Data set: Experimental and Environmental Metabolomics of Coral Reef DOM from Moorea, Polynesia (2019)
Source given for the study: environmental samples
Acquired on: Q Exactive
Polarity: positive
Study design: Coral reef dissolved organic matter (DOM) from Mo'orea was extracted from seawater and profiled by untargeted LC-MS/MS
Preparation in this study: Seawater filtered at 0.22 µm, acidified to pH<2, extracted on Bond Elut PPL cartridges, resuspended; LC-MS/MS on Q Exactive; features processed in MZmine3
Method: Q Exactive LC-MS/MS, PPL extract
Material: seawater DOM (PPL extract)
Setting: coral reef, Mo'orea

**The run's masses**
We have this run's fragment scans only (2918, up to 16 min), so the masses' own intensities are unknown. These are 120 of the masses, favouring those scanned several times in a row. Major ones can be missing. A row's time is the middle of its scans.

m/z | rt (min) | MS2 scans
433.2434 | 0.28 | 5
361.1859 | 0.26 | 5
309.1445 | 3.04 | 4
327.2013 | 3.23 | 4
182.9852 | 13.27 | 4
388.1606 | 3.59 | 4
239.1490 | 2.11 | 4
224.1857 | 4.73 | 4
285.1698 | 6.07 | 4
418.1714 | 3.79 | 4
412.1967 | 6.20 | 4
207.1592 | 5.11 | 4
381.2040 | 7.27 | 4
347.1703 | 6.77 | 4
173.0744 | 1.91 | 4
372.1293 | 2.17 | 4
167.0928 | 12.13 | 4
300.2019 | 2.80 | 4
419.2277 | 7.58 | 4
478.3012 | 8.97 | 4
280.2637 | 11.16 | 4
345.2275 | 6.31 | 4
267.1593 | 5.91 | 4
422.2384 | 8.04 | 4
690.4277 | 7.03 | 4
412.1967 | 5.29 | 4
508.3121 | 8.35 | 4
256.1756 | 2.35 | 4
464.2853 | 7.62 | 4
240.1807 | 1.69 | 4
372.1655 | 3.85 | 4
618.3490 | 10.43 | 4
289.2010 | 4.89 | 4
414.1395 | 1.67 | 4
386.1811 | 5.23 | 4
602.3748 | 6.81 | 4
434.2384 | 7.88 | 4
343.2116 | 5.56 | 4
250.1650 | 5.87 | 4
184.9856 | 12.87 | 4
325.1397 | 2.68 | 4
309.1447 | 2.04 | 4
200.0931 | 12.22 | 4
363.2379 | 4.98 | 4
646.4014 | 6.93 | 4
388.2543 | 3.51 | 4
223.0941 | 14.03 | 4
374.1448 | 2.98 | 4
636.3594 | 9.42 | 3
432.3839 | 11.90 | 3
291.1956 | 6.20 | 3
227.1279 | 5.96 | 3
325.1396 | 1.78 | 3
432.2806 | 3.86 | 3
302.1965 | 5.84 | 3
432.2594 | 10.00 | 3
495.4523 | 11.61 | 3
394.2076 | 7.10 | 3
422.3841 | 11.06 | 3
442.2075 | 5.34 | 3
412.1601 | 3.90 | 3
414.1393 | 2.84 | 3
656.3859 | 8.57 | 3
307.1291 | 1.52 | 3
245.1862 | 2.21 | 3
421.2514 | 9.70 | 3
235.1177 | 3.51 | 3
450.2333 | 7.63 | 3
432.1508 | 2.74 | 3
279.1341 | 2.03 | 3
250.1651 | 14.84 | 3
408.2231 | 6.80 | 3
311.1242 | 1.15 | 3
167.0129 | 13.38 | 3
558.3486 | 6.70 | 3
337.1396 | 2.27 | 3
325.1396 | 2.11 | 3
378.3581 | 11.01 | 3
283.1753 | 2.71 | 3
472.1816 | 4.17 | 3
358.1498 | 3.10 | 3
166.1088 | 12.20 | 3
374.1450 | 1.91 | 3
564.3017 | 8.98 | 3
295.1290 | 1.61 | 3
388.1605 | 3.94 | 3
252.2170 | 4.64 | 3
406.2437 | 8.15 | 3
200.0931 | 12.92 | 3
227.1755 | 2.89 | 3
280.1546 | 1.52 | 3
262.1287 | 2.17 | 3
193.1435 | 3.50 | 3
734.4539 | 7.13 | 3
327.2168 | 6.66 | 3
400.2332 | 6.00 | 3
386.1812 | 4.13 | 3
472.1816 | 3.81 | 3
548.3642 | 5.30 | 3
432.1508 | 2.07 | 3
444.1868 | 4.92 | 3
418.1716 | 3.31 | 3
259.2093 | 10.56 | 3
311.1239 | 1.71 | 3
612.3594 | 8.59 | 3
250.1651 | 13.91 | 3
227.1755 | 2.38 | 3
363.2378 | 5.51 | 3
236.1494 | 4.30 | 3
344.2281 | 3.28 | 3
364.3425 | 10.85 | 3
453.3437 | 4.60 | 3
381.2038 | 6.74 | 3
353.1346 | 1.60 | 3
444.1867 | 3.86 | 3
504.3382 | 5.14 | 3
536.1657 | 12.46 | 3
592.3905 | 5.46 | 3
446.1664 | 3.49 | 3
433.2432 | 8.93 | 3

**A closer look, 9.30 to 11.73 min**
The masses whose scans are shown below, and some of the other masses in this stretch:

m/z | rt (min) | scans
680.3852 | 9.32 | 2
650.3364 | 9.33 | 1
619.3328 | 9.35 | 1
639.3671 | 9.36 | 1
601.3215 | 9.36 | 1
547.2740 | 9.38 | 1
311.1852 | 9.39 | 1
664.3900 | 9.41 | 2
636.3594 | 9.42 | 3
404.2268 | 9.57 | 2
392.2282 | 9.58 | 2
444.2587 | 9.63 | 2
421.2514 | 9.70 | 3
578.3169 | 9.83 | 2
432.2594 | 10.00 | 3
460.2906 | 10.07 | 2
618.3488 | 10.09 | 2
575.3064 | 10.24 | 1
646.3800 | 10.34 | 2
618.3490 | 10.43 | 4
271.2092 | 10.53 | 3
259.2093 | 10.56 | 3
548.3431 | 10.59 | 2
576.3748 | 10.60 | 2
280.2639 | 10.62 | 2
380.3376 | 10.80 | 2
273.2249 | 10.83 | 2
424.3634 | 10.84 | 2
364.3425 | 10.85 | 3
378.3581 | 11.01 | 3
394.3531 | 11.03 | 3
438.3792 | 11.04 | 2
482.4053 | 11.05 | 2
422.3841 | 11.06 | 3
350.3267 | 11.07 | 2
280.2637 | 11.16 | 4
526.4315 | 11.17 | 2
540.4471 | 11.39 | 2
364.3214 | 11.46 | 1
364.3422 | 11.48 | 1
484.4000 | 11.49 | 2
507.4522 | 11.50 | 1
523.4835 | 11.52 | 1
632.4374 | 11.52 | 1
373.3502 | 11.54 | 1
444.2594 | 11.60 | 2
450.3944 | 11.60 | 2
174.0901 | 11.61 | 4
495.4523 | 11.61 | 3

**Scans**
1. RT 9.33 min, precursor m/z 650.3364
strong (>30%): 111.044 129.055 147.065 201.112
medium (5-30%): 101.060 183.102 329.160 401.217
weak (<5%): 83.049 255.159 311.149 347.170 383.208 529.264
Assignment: Best ion formula, uncertain: C30H52NO14+.
Peak formulas, by exact mass: 83.049: C5H7O+; 101.060: C5H9O2+; 111.044: C6H7O2+; 147.065: C6H11O4+; 183.102: C10H15O3+; 201.112: C10H17O4+; 311.149: C16H23O6+; 329.160: C16H25O7+; 401.217: C20H33O8+; 529.264: C26H41O11+
Chance of each structure for C30H48O14 [M+NH4]+: 14% O=C(O)CCCCC(=O)OCCCCOC(=O)CCCCC(=O)OCCCCOC(=O)CCCCC(=O)OCCCC(=O)O (in silico); 86% other

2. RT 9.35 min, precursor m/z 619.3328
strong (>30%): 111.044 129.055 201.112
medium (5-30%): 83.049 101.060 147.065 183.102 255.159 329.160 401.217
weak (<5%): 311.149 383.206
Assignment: C30H51O13+; most likely C30H50O13 as [M+H]+. No structure assigned.
Peak formulas, by exact mass: 83.049: C5H7O+; 101.060: C5H9O2+; 111.044: C6H7O2+; 147.065: C6H11O4+; 183.102: C10H15O3+; 201.112: C10H17O4+; 255.159: C14H23O4+; 329.160: C16H25O7+; 401.217: C20H33O8+
Chance of each structure for C30H50O13 [M+H]+: 17% O=C(O)CCCCC(=O)OCCCCOC(=O)CCCCC(=O)OCCCCOC(=O)CCCCC(=O)OCCCCO (in silico); 83% other

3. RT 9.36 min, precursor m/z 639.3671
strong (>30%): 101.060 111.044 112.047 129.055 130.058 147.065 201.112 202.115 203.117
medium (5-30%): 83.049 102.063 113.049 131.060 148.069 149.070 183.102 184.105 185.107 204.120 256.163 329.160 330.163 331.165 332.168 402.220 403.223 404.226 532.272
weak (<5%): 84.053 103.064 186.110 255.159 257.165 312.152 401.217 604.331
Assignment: Fragments with one fitting formula: 147.065 C6H11O4+, 111.044 C6H7O2+, 101.060 C5H9O2+, 83.049 C5H7O+. No formula scored well. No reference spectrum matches.

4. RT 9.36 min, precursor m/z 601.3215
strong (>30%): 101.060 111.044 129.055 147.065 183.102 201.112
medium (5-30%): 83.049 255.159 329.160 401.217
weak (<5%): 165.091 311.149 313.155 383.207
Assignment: Comes out with scan 2, and together they fit one molecule, C30H50O13, as [M+H]+ there and [M+H-H2O]+ here. From this scan alone: [M+H]+ of C30H48O12; probably (AA-BD)3 cyclic, O=C1CCCCC(=O)OCCCCOC(=O)CCCCC(=O)OCCCCOC(=O)CCCCC(=O)OCCCCO1 or a near isomer. Likely class: Carboxylic acids and derivatives.
Peak formulas, by exact mass: 83.049: C5H7O+; 101.060: C5H9O2+; 111.044: C6H7O2+; 147.065: C6H11O4+; 183.102: C10H15O3+; 201.112: C10H17O4+; 255.159: C14H23O4+; 329.160: C16H25O7+; 401.217: C20H33O8+
Chance of each structure for C30H48O12 [M+H]+: 46% (AA-BD)3 cyclic, O=C1CCCCC(=O)OCCCCOC(=O)CCCCC(=O)OCCCCOC(=O)CCCCC(=O)OCCCCO1; 54% other

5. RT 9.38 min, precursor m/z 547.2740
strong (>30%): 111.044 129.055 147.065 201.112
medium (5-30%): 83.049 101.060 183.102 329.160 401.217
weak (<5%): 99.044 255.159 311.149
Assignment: C26H43O12+; most likely C26H42O12 as [M+H]+. No structure assigned. Likely class: Carboxylic acids and derivatives.
Peak formulas, by exact mass: 83.049: C5H7O+; 101.060: C5H9O2+; 111.044: C6H7O2+; 147.065: C6H11O4+; 183.102: C10H15O3+; 201.112: C10H17O4+; 329.160: C16H25O7+; 401.217: C20H33O8+
Chance of each structure for C26H42O12 [M+H]+: 16% O=C(O)CCCCC(=O)OCCCCOC(=O)CCCCC(=O)OCCCCOC(=O)CCCCC(=O)O (in silico); 84% other

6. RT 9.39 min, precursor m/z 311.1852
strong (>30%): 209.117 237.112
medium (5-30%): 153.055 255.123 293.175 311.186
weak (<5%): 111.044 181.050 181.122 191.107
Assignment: C17H27O5+; most likely C17H26O5 as [M+H]+. No structure assigned.
Peak formulas, by exact mass: 111.044: C6H7O2+; 153.055: C8H9O3+; 181.050: C9H9O4+; 191.107: C12H15O2+; 209.117: C12H17O3+; 237.112: C13H17O4+; 255.123: C13H19O5+; 293.175: C17H25O4+; 311.186: C17H27O5+ precursor

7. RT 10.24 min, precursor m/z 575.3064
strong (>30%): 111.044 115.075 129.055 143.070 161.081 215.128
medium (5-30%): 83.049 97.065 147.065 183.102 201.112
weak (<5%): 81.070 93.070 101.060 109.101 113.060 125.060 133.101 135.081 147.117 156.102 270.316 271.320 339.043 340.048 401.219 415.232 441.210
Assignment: C28H47O12+; most likely C28H46O12 as [M+H]+. No structure assigned.
Peak formulas, by exact mass: 83.049: C5H7O+; 97.065: C6H9O+; 101.060: C5H9O2+; 111.044: C6H7O2+; 115.075: C6H11O2+; 143.070: C7H11O3+; 147.065: C6H11O4+; 161.081: C7H13O4+; 183.102: C10H15O3+; 201.112: C10H17O4+; 215.128: C11H19O4+

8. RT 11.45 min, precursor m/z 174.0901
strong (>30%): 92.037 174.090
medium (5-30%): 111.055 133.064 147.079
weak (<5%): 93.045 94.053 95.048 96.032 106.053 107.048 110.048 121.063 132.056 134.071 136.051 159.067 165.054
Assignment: Losses from the precursor: HCN to 147.079. Fragments with one fitting formula: 134.071 C7H8N3+, 132.056 C7H6N3+. No formula scored well. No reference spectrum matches.

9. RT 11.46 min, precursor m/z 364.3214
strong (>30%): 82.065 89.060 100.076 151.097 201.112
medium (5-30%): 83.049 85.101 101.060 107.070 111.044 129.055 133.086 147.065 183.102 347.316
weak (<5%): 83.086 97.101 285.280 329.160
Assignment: The ion is C23H42NO2+. This scan alone may not settle the call.
Peak formulas, by exact mass: 82.065: C5H8N+; 83.049: C5H7O+; 85.101: C6H13+; 100.076: C5H10NO+; 101.060: C5H9O2+; 111.044: C6H7O2+

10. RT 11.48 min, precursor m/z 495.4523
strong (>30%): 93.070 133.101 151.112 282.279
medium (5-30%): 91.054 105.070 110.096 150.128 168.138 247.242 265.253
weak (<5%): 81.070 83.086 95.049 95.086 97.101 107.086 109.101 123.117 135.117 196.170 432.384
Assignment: Best ion formula, uncertain: C30H59N2O3+. This ion alone may not settle the call.
Peak formulas, by exact mass: 81.070: C6H9+; 91.054: C7H7+; 93.070: C7H9+; 105.070: C8H9+; 107.086: C8H11+; 110.096: C7H12N+; 133.101: C10H13+; 150.128: C10H16N+; 151.112: C10H15O+; 168.138: C10H18NO+; 247.242: C18H31+; 265.253: C18H33O+; 282.279: C18H36NO+; 432.384: C28H50NO2+

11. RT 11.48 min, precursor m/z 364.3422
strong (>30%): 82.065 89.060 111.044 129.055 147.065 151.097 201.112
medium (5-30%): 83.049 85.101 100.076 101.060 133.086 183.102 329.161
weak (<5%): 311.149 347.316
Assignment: Best ion formula, uncertain: C20H46NO4+.

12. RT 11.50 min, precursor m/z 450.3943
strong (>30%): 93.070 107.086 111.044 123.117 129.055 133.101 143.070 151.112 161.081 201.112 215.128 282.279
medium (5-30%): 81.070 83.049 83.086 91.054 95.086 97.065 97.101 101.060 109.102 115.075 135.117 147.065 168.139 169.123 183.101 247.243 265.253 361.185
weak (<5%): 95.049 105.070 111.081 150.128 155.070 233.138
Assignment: C28H52NO3+; most likely C28H51NO3 as [M+H]+. No structure assigned. This scan alone may not settle the call.
Peak formulas, by exact mass: 81.070: C6H9+; 83.049: C5H7O+; 83.086: C6H11+; 91.054: C7H7+; 93.070: C7H9+; 95.049: C6H7O+; 95.086: C7H11+; 97.065: C6H9O+; 97.101: C7H13+; 101.060: C5H9O2+; 105.070: C8H9+; 107.086: C8H11+; 109.102: C8H13+; 111.044: C6H7O2+; 111.081: C7H11O+; 115.075: C6H11O2+; 123.117: C9H15+; 133.101: C10H13+; 135.117: C10H15+; 143.070: C7H11O3+; 150.128: C10H16N+; 151.112: C10H15O+; 168.139: C10H18NO+; 169.123: C10H17O2+; 183.101: C10H15O3+; 247.243: C18H31+; 265.253: C18H33O+; 282.279: C18H36NO+
Chance of each structure for C28H51NO3 [M+H]+: 13% CCCCCCCCC=CCCCCCCCC(=O)NCC1(CC(=O)OC)CCCCC1 (in silico); 87% other

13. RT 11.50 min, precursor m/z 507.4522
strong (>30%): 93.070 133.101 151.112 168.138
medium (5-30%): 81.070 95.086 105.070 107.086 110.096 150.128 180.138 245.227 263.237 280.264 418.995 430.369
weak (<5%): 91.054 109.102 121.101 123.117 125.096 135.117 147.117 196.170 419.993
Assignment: Best ion formula, uncertain: C31H59N2O3+. This ion alone may not settle the call.
Peak formulas, by exact mass: 81.070: C6H9+; 91.054: C7H7+; 93.070: C7H9+; 95.086: C7H11+; 105.070: C8H9+; 107.086: C8H11+; 109.102: C8H13+; 110.096: C7H12N+; 125.096: C8H13O+; 133.101: C10H13+; 150.128: C10H16N+; 151.112: C10H15O+; 168.138: C10H18NO+; 180.138: C11H18NO+; 245.227: C18H29+; 263.237: C18H31O+; 280.264: C18H34NO+; 430.369: C28H48NO2+

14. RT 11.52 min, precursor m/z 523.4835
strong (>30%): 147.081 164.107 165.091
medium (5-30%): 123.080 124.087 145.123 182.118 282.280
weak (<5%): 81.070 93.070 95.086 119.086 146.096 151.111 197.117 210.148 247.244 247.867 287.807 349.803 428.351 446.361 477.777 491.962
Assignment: Best ion formula, uncertain: C32H63N2O3+. This ion alone may not settle the call.
Peak formulas, by exact mass: 123.080: C8H11O+; 145.123: C8H17O2+; 147.081: C10H11O+; 164.107: C10H14NO+; 165.091: C10H13O2+; 182.118: C10H16NO2+; 197.117: C11H17O3+; 282.280: C18H36NO+

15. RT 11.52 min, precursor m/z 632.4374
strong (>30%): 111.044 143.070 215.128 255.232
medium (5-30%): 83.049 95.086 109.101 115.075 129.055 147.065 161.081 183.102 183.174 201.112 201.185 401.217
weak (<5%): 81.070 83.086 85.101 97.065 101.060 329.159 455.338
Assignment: [M+NH4]+ of C33H58O10; a weak lead is CCCCCCCC(=O)OCCCCCC(=O)OCCCCCC(=O)OCCCCCC(=O)OCCCCCC(=O)OC or something close to it.
Peak formulas, by exact mass: 81.070: C6H9+; 83.049: C5H7O+; 95.086: C7H11+; 109.101: C8H13+; 111.044: C6H7O2+; 115.075: C6H11O2+; 143.070: C7H11O3+; 147.065: C6H11O4+; 161.081: C7H13O4+; 183.102: C10H15O3+; 183.174: C12H23O+; 201.112: C10H17O4+; 201.185: C12H25O2+; 215.128: C11H19O4+; 255.232: C16H31O2+; 401.217: C20H33O8+

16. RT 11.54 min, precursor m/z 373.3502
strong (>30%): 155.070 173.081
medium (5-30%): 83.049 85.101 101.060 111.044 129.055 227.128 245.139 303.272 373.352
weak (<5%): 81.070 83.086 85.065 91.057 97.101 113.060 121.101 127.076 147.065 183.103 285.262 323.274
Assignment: Fragments with one fitting formula: 173.081 C8H13O4+, 155.070 C8H11O3+, 111.044 C6H7O2+, 101.060 C5H9O2+, 85.101 C6H13+, 83.049 C5H7O+. No formula scored well. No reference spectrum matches.

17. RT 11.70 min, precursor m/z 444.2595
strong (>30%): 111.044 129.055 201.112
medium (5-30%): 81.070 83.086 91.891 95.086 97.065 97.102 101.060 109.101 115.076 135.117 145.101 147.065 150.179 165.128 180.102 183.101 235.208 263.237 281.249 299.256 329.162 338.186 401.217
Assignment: Best ion formula, uncertain: C22H38NO8+.
Peak formulas, by exact mass: 81.070: C6H9+; 83.086: C6H11+; 95.086: C7H11+; 97.065: C6H9O+; 97.102: C7H13+; 101.060: C5H9O2+; 109.101: C8H13+; 111.044: C6H7O2+; 115.076: C6H11O2+; 135.117: C10H15+; 145.101: C11H13+; 147.065: C6H11O4+; 165.128: C11H17O+; 180.102: C10H14NO2+; 183.101: C10H15O3+; 201.112: C10H17O4+; 263.237: C18H31O+; 329.162: C19H23NO4+•; 401.217: C20H33O8+

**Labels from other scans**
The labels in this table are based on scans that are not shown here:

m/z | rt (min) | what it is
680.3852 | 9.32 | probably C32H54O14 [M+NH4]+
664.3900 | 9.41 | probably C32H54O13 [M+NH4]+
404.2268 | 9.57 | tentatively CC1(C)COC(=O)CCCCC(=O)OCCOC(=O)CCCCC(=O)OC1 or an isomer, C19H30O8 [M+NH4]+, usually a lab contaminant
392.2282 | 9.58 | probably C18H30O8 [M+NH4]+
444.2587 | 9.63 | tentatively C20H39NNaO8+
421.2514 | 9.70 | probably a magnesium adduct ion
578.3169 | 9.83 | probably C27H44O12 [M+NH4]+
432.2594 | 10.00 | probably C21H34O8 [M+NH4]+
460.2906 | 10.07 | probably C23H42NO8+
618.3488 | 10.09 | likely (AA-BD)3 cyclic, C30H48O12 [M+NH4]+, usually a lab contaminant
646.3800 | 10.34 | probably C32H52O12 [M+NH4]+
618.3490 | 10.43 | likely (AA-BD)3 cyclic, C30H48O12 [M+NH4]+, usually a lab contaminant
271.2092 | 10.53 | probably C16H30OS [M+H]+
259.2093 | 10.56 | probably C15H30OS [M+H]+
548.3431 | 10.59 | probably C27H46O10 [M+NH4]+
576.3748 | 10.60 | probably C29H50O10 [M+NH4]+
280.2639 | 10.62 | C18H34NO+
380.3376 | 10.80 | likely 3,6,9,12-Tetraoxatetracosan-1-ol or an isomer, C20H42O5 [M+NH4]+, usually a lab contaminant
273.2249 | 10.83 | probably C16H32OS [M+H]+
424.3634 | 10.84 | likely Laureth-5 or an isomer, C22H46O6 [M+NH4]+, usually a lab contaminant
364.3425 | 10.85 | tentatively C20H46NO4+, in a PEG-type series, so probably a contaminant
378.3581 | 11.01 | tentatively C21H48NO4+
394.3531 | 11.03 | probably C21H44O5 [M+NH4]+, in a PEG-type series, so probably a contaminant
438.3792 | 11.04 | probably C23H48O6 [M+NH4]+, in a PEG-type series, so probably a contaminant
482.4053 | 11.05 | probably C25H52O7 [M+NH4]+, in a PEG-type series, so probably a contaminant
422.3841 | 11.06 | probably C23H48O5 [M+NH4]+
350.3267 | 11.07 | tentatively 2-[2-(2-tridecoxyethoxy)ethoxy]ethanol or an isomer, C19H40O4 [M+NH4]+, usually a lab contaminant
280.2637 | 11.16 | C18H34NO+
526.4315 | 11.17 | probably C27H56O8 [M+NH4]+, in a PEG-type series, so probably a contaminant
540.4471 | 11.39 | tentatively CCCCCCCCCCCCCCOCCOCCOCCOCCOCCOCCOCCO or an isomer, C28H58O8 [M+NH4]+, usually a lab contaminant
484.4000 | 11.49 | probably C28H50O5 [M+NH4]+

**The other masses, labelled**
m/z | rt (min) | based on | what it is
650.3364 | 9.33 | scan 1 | tentatively C30H52NO14+
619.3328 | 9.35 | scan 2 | probably C30H50O13 [M+H]+
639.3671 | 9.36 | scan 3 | unknown
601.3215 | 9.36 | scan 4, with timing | likely (AA-BD)3 cyclic or an isomer, C30H48O12 [M+H]+, usually a lab contaminant, though it may just be [M+H-H2O]+ of the molecule that gives 619.3328 (C30H50O13)
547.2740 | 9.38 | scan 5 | probably C26H42O12 [M+H]+
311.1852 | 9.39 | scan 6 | probably C17H26O5 [M+H]+
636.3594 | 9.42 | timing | probably [M+NH4]+ of the molecule that gives 619.3328 (C30H50O13)
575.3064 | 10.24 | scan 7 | probably C28H46O12 [M+H]+
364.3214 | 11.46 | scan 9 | probably C23H42NO2+
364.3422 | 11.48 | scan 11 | tentatively C20H46NO4+, in a PEG-type series, so probably a contaminant
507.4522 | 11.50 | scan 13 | tentatively C31H59N2O3+
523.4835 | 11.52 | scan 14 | tentatively C32H63N2O3+
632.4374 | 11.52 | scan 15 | tentatively CCCCCCCC(=O)OCCCCCC(=O)OCCCCCC(=O)OCCCCCC(=O)OCCCCCC(=O)OC or an isomer, C33H58O10 [M+NH4]+
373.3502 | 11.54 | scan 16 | unknown
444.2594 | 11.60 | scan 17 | tentatively C22H38NO8+
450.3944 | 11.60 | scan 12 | probably C28H51NO3 [M+H]+
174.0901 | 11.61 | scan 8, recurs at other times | unknown (perhaps background, or a peak's tail)
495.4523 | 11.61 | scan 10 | tentatively C30H59N2O3+

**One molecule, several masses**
- At 9.35 min, 2 masses probably come from one molecule, C30H50O13: 619.3328 [M+H]+ and 636.3594 [M+NH4]+.